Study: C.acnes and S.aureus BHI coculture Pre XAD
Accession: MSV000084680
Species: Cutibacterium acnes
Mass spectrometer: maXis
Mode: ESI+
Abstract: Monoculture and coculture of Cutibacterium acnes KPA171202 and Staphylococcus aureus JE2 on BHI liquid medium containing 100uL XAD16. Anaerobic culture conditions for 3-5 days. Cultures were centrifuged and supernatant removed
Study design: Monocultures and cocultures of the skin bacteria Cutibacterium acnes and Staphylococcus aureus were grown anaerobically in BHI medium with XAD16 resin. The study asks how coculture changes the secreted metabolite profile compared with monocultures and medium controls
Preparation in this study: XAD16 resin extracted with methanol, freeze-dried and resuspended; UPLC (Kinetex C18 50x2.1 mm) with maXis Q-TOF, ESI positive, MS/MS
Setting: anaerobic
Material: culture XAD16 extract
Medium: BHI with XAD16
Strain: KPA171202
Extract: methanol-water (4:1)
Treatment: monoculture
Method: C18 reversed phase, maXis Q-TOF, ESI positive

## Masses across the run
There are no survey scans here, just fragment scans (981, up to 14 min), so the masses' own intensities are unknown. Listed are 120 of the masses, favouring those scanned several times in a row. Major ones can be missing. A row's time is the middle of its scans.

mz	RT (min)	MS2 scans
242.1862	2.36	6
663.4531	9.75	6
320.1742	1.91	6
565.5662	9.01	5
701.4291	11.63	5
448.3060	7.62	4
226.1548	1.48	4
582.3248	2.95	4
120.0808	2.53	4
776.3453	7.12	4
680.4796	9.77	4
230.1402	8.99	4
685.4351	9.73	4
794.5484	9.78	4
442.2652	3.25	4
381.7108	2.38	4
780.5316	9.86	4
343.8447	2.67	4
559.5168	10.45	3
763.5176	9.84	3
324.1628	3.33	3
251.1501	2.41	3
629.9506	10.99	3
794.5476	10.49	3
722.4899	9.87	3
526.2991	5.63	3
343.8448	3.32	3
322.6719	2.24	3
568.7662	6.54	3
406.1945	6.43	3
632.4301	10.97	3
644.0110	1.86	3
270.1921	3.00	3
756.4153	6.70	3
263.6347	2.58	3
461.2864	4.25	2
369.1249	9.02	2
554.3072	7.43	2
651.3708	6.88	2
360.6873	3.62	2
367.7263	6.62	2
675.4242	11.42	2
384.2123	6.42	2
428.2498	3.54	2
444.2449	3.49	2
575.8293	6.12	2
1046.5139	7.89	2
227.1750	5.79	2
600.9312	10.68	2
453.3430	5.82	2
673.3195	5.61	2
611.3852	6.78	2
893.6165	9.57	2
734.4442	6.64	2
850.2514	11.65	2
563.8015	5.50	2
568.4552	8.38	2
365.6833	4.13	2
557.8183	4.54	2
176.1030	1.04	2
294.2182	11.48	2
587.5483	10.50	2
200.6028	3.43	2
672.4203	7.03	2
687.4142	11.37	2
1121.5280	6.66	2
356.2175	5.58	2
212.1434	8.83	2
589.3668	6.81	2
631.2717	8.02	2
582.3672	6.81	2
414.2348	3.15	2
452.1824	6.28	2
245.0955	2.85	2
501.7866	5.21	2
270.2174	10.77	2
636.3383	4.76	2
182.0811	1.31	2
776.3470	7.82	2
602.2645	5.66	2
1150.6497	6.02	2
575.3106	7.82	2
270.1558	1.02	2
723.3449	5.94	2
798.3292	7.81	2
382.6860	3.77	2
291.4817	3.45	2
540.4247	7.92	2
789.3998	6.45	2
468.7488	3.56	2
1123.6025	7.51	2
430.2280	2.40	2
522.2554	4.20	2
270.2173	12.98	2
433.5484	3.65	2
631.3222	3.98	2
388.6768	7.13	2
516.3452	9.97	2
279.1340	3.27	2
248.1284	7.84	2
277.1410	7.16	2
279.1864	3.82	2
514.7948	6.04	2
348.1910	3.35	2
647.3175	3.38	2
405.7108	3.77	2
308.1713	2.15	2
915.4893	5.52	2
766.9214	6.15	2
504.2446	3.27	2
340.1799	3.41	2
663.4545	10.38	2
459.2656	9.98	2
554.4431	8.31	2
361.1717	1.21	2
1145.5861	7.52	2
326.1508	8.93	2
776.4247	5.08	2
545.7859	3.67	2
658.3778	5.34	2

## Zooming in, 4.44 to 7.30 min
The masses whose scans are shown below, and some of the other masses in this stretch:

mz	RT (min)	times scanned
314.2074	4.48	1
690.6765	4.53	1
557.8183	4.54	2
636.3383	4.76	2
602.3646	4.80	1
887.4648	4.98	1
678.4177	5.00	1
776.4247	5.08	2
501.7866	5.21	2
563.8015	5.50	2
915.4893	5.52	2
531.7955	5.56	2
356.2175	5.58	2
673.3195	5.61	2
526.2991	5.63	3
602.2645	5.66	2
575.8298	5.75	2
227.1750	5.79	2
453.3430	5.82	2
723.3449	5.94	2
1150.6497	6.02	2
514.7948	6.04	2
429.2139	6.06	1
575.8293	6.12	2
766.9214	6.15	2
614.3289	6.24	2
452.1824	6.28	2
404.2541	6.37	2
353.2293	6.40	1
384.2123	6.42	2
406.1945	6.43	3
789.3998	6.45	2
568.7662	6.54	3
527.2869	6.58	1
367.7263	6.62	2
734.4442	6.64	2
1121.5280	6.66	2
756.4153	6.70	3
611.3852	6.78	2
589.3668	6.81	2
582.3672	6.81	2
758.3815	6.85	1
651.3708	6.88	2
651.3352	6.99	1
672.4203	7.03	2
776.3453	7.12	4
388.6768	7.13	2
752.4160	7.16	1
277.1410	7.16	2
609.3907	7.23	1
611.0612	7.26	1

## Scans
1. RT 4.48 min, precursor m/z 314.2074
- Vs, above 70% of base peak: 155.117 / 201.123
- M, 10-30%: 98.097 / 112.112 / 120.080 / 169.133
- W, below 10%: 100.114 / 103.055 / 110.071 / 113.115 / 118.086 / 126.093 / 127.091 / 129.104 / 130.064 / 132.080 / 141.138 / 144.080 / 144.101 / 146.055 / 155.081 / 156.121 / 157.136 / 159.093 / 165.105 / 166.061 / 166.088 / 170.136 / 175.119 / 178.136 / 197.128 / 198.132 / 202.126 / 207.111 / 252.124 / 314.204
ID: C15H28N3O4+; most likely C15H27N3O4 as [M+H]+. No structure assigned. Estimated probability 0.71. Class: Carboxylic acids and derivatives.
Annotated peaks:
98.097: C6H12N+
112.112: C7H14N+
120.080: C8H10N+
141.138: C8H17N2+
155.117: C8H15N2O+
169.133: C9H17N2O+
197.128: C10H17N2O2+
201.123: C9H17N2O3+
314.204: C15H28N3O4+ precursor

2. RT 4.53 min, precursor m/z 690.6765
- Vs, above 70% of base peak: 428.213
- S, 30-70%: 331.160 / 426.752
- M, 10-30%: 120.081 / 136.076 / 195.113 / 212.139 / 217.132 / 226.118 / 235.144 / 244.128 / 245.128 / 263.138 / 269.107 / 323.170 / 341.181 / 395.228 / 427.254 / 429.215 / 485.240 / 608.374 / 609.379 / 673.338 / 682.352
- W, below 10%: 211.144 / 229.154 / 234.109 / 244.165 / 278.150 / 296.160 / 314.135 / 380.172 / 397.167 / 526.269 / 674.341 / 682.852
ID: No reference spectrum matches. No formula scored well. Fragments with one fitting formula: 136.076 C8H10NO+, 120.081 C8H10N+. Often a marker: 136.076 (tyrosine immonium), 120.081 (phenylalanine immonium); isomers are possible.

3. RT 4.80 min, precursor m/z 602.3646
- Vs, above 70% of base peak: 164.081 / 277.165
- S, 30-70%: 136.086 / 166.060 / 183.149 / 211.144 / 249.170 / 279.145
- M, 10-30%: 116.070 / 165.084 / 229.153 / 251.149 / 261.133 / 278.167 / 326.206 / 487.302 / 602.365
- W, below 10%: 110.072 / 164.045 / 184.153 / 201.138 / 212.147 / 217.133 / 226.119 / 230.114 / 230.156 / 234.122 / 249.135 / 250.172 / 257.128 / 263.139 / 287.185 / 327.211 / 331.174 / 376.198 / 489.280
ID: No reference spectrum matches. No formula scored well. Fragments with one fitting formula: 164.045 C7H6N3O2+, 110.072 C5H8N3+.

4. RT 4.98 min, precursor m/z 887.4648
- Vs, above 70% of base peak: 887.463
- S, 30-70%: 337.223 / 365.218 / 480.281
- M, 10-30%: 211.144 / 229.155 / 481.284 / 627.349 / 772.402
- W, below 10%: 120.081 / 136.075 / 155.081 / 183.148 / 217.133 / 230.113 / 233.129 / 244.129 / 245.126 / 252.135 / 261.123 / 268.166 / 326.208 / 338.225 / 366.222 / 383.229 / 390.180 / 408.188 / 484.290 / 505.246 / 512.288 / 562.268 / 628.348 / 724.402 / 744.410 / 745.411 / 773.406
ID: C46H63N8O10+; most likely C46H62N8O10 as [M+H]+. No structure assigned. Estimated probability 0.77. Class: Carboxylic acids and derivatives.
Annotated peaks:
120.081: C8H10N+
136.075: C8H10NO+
155.081: C7H11N2O2+
183.148: C10H19N2O+
211.144: C11H19N2O2+
217.133: C13H17N2O+
229.155: C11H21N2O3+
230.113: C9H16N3O4+
233.129: C13H17N2O2+
245.126: C10H13N8+
252.135: C12H18N3O3+
261.123: C14H17N2O3+
408.188: C18H26N5O6+
627.349: C32H47N6O7+
745.411: C37H57N6O10+
887.463: C46H63N8O10+ precursor

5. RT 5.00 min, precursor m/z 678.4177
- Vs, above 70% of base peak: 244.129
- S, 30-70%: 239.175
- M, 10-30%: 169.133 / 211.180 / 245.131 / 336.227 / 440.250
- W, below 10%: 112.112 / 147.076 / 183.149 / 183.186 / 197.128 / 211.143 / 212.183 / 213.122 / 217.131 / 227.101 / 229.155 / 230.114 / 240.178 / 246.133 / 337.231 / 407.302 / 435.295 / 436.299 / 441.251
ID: Tentative composition C33H56N7O8+. Estimated probability 0.56.
Annotated peaks:
112.112: C7H14N+
147.076: C5H11N2O3+
169.133: C9H17N2O+
197.128: C10H17N2O2+
211.180: C12H23N2O+
239.175: C13H23N2O2+
244.129: C10H18N3O4+
336.227: C18H30N3O3+
440.250: C20H34N5O6+

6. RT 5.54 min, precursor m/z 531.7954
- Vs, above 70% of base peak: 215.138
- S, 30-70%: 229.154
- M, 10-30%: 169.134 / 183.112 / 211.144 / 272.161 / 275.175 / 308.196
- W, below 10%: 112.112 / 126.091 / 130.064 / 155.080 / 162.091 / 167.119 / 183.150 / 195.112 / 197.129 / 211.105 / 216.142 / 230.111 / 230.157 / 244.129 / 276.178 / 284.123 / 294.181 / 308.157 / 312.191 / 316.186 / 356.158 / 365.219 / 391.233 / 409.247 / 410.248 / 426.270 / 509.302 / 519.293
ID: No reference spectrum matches. No formula scored well. Fragments with one fitting formula: 169.134 C9H17N2O+, 112.112 C7H14N+.

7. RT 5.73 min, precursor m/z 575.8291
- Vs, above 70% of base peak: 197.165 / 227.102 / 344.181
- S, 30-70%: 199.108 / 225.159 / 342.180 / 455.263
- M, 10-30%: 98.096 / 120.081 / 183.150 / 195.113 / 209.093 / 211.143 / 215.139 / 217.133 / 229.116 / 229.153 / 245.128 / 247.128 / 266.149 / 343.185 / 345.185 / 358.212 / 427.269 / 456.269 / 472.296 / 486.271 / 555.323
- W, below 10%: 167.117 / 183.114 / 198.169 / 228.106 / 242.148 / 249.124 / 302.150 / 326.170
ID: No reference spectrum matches. No formula scored well. Fragments with one fitting formula: 120.081 C8H10N+, 98.096 C6H12N+. Often a marker: 120.081 (phenylalanine immonium); isomers are possible.

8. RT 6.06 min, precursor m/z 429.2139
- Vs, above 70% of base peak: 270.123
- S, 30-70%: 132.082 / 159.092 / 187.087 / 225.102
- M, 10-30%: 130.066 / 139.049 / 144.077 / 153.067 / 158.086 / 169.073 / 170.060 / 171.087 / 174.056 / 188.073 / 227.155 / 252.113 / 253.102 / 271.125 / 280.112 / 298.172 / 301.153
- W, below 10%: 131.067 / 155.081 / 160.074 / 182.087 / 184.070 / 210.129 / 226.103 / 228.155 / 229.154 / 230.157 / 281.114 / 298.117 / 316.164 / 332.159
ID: C22H29N4O5+; most likely C22H28N4O5 as [M+H]+. No structure assigned. Estimated probability 0.79.
Possible structures for C22H28N4O5 [M+H]+ (probability):
8% CC(C)CC(NC(=O)C(Cc1c[nH]c2ccccc12)NC(=O)C1CCC(=O)N1)C(=O)O (in silico)
4% CCC(C)C(NC(=O)C(Cc1c[nH]c2ccccc12)NC(=O)C1CCC(=O)N1)C(=O)O (in silico)
88% not listed
Annotated peaks:
130.066: C9H8N+
132.082: C9H10N+
144.077: C5H10N3O2+
153.067: C7H9N2O2+
155.081: C7H11N2O2+
159.092: C10H11N2+
169.073: C8H11NO3+•
170.060: C11H8NO+
171.087: C6H11N4O2+
187.087: C11H11N2O+
225.102: C14H13N2O+
227.155: C15H19N2+
229.154: C11H21N2O3+
252.113: C15H14N3O+
270.123: C15H16N3O2+
280.112: C21H14N+
298.117: C16H16N3O3+
301.153: C17H21N2O3+
316.164: C17H22N3O3+
332.159: C17H22N3O4+

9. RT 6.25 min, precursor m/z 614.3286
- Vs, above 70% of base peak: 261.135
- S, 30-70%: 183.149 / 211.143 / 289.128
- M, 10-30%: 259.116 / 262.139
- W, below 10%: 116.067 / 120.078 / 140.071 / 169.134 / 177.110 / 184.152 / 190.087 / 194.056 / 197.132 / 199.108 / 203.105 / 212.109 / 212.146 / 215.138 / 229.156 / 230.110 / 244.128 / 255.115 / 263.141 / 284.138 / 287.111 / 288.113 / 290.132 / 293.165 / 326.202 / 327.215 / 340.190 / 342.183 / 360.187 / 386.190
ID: Tentative composition C30H44N7O7+. Estimated probability 0.57.
Annotated peaks:
183.149: C10H19N2O+
211.143: C11H19N2O2+
215.138: C10H19N2O3+
244.128: C10H18N3O4+
259.116: C10H17N3O5+•
261.135: C13H17N4O2+
326.202: C11H28N5O6+

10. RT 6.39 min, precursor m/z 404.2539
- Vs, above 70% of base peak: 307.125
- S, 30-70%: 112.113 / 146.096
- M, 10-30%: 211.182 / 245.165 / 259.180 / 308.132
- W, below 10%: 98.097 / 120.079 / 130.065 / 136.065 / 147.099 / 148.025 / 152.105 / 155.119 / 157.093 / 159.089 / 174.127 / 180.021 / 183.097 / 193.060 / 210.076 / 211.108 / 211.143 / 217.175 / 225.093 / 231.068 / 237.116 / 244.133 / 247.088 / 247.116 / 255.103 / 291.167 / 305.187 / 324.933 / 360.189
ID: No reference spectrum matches. No formula scored well. Fragments with one fitting formula: 146.096 C10H12N+, 130.065 C9H8N+, 98.097 C6H12N+.

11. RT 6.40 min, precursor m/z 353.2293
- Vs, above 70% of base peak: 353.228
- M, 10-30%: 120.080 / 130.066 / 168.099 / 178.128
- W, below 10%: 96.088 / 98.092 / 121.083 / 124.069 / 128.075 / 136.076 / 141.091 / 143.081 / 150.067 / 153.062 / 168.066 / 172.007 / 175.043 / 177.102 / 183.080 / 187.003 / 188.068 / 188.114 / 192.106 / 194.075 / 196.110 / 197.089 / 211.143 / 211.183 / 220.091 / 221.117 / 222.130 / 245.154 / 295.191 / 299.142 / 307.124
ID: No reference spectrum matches. No formula scored well. Fragments with one fitting formula: 143.081 C6H11N2O2+, 141.091 C8H13O2+, 136.076 C8H10NO+, 120.080 C8H10N+. Often a marker: 136.076 (tyrosine immonium), 120.080 (phenylalanine immonium); isomers are possible.

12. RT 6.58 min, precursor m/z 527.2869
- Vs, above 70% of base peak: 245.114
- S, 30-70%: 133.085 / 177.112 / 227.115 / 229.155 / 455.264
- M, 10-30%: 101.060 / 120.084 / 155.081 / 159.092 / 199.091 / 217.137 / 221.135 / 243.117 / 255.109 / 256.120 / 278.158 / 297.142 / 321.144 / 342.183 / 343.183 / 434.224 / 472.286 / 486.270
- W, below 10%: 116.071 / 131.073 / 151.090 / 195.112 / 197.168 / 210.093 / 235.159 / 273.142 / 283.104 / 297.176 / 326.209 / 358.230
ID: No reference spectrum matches. No formula scored well. Fragments with one fitting formula: 159.092 C10H11N2+, 155.081 C7H11N2O2+, 101.060 C5H9O2+.

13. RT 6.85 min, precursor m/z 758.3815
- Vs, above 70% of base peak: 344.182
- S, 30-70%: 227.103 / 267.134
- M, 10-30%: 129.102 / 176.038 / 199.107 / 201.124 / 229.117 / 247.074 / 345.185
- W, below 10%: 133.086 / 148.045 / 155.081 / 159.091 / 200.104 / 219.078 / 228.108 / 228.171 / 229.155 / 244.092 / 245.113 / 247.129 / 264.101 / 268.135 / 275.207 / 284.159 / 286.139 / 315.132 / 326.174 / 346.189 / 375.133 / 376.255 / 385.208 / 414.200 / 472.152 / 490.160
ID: Tentative composition C37H53N6O11+. The selected precursor is its M+1 isotope peak. Estimated probability 0.52.

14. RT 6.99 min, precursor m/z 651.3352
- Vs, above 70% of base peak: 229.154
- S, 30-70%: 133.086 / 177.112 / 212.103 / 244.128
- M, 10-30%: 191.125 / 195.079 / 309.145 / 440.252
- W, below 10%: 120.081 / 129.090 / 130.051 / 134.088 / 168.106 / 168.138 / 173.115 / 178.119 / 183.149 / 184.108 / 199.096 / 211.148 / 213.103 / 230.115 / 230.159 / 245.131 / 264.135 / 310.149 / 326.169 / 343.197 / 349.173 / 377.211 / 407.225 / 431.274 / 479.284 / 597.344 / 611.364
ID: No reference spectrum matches. No formula scored well. Fragments with one fitting formula: 133.086 C6H13O3+, 120.081 C8H10N+. Often a marker: 133.086 (polyethylene glycol unit); isomers are possible.

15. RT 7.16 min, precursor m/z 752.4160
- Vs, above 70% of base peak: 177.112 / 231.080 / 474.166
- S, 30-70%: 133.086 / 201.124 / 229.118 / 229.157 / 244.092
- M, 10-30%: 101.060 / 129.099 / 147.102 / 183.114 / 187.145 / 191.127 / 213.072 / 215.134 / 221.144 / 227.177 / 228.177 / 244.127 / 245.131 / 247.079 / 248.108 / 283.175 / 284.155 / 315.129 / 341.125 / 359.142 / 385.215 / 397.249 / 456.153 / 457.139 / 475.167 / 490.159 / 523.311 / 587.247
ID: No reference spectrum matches. No formula scored well. Fragments with one fitting formula: 147.102 C7H15O3+, 133.086 C6H13O3+. Often a marker: 133.086 (polyethylene glycol unit); isomers are possible.

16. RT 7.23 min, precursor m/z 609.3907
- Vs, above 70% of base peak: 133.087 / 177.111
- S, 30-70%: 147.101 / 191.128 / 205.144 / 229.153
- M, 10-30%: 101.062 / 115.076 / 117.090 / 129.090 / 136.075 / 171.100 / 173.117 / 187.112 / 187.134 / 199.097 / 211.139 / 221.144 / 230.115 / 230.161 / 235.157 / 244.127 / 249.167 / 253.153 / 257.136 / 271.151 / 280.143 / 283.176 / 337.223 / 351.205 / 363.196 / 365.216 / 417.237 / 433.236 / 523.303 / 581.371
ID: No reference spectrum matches. No formula scored well. Fragments with one fitting formula: 173.117 C9H17O3+, 147.101 C7H15O3+.

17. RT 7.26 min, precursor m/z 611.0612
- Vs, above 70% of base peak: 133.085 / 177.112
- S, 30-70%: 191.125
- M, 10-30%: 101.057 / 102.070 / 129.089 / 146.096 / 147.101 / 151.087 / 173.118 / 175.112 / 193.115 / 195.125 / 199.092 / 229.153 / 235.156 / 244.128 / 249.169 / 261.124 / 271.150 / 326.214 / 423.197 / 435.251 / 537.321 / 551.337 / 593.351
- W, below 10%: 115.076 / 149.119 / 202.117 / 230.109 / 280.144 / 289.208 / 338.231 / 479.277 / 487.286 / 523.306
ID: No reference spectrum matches. No formula scored well. Fragments with one fitting formula: 173.118 C9H17O3+, 151.087 C8H11N2O+, 147.101 C7H15O3+.

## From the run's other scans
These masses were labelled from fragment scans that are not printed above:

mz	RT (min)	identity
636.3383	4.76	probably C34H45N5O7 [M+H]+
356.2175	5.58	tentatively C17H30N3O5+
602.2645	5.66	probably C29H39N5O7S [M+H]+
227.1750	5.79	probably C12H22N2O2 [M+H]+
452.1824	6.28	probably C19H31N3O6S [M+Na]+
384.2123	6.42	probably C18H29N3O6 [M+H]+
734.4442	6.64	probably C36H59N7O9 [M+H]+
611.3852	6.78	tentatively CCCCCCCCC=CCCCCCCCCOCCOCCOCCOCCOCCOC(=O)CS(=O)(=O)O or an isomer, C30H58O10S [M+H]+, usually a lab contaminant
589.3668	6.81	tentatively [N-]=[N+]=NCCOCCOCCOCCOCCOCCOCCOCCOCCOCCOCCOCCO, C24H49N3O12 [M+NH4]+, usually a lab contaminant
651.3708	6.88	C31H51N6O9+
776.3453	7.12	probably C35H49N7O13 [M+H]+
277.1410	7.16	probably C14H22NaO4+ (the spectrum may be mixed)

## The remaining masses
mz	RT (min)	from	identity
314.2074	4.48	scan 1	probably C15H27N3O4 [M+H]+
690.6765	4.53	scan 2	unassigned
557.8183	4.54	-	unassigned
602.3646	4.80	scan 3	unassigned
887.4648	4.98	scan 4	probably C46H62N8O10 [M+H]+
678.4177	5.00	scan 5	tentatively C33H56N7O8+
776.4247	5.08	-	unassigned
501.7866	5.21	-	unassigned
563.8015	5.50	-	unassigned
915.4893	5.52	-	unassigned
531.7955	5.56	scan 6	unassigned
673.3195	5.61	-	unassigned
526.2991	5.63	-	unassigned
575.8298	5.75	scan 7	unassigned
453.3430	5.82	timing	probably [2M+H]+ of the molecule that gives 227.1750 (C12H22N2O2)
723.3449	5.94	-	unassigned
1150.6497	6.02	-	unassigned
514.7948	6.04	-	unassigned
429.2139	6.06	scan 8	probably C22H28N4O5 [M+H]+
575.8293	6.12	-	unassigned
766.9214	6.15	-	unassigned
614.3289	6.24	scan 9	tentatively C30H44N7O7+
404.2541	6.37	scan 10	unassigned
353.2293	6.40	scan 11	unassigned
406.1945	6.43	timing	probably [M+Na]+ of the molecule that gives 384.2123 (C18H29N3O6)
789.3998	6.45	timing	probably [2M+Na]+ of the molecule that gives 384.2123 (C18H29N3O6)
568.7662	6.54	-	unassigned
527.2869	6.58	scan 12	unassigned
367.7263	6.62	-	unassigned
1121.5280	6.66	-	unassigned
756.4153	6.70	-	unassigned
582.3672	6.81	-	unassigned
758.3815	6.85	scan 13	perhaps an isotope peak of C37H53N6O11+
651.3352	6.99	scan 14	unassigned
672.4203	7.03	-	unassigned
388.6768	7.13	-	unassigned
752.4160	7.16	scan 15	unassigned
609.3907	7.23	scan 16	unassigned
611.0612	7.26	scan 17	unassigned

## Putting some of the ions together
- At 5.79 min, 2 masses probably come from one molecule, C12H22N2O2: 227.1750 [M+H]+ and 453.3430 [2M+H]+.
- At 6.42 min, 3 masses probably come from one molecule, C18H29N3O6: 384.2123 [M+H]+, 406.1945 [M+Na]+ and 789.3998 [2M+Na]+.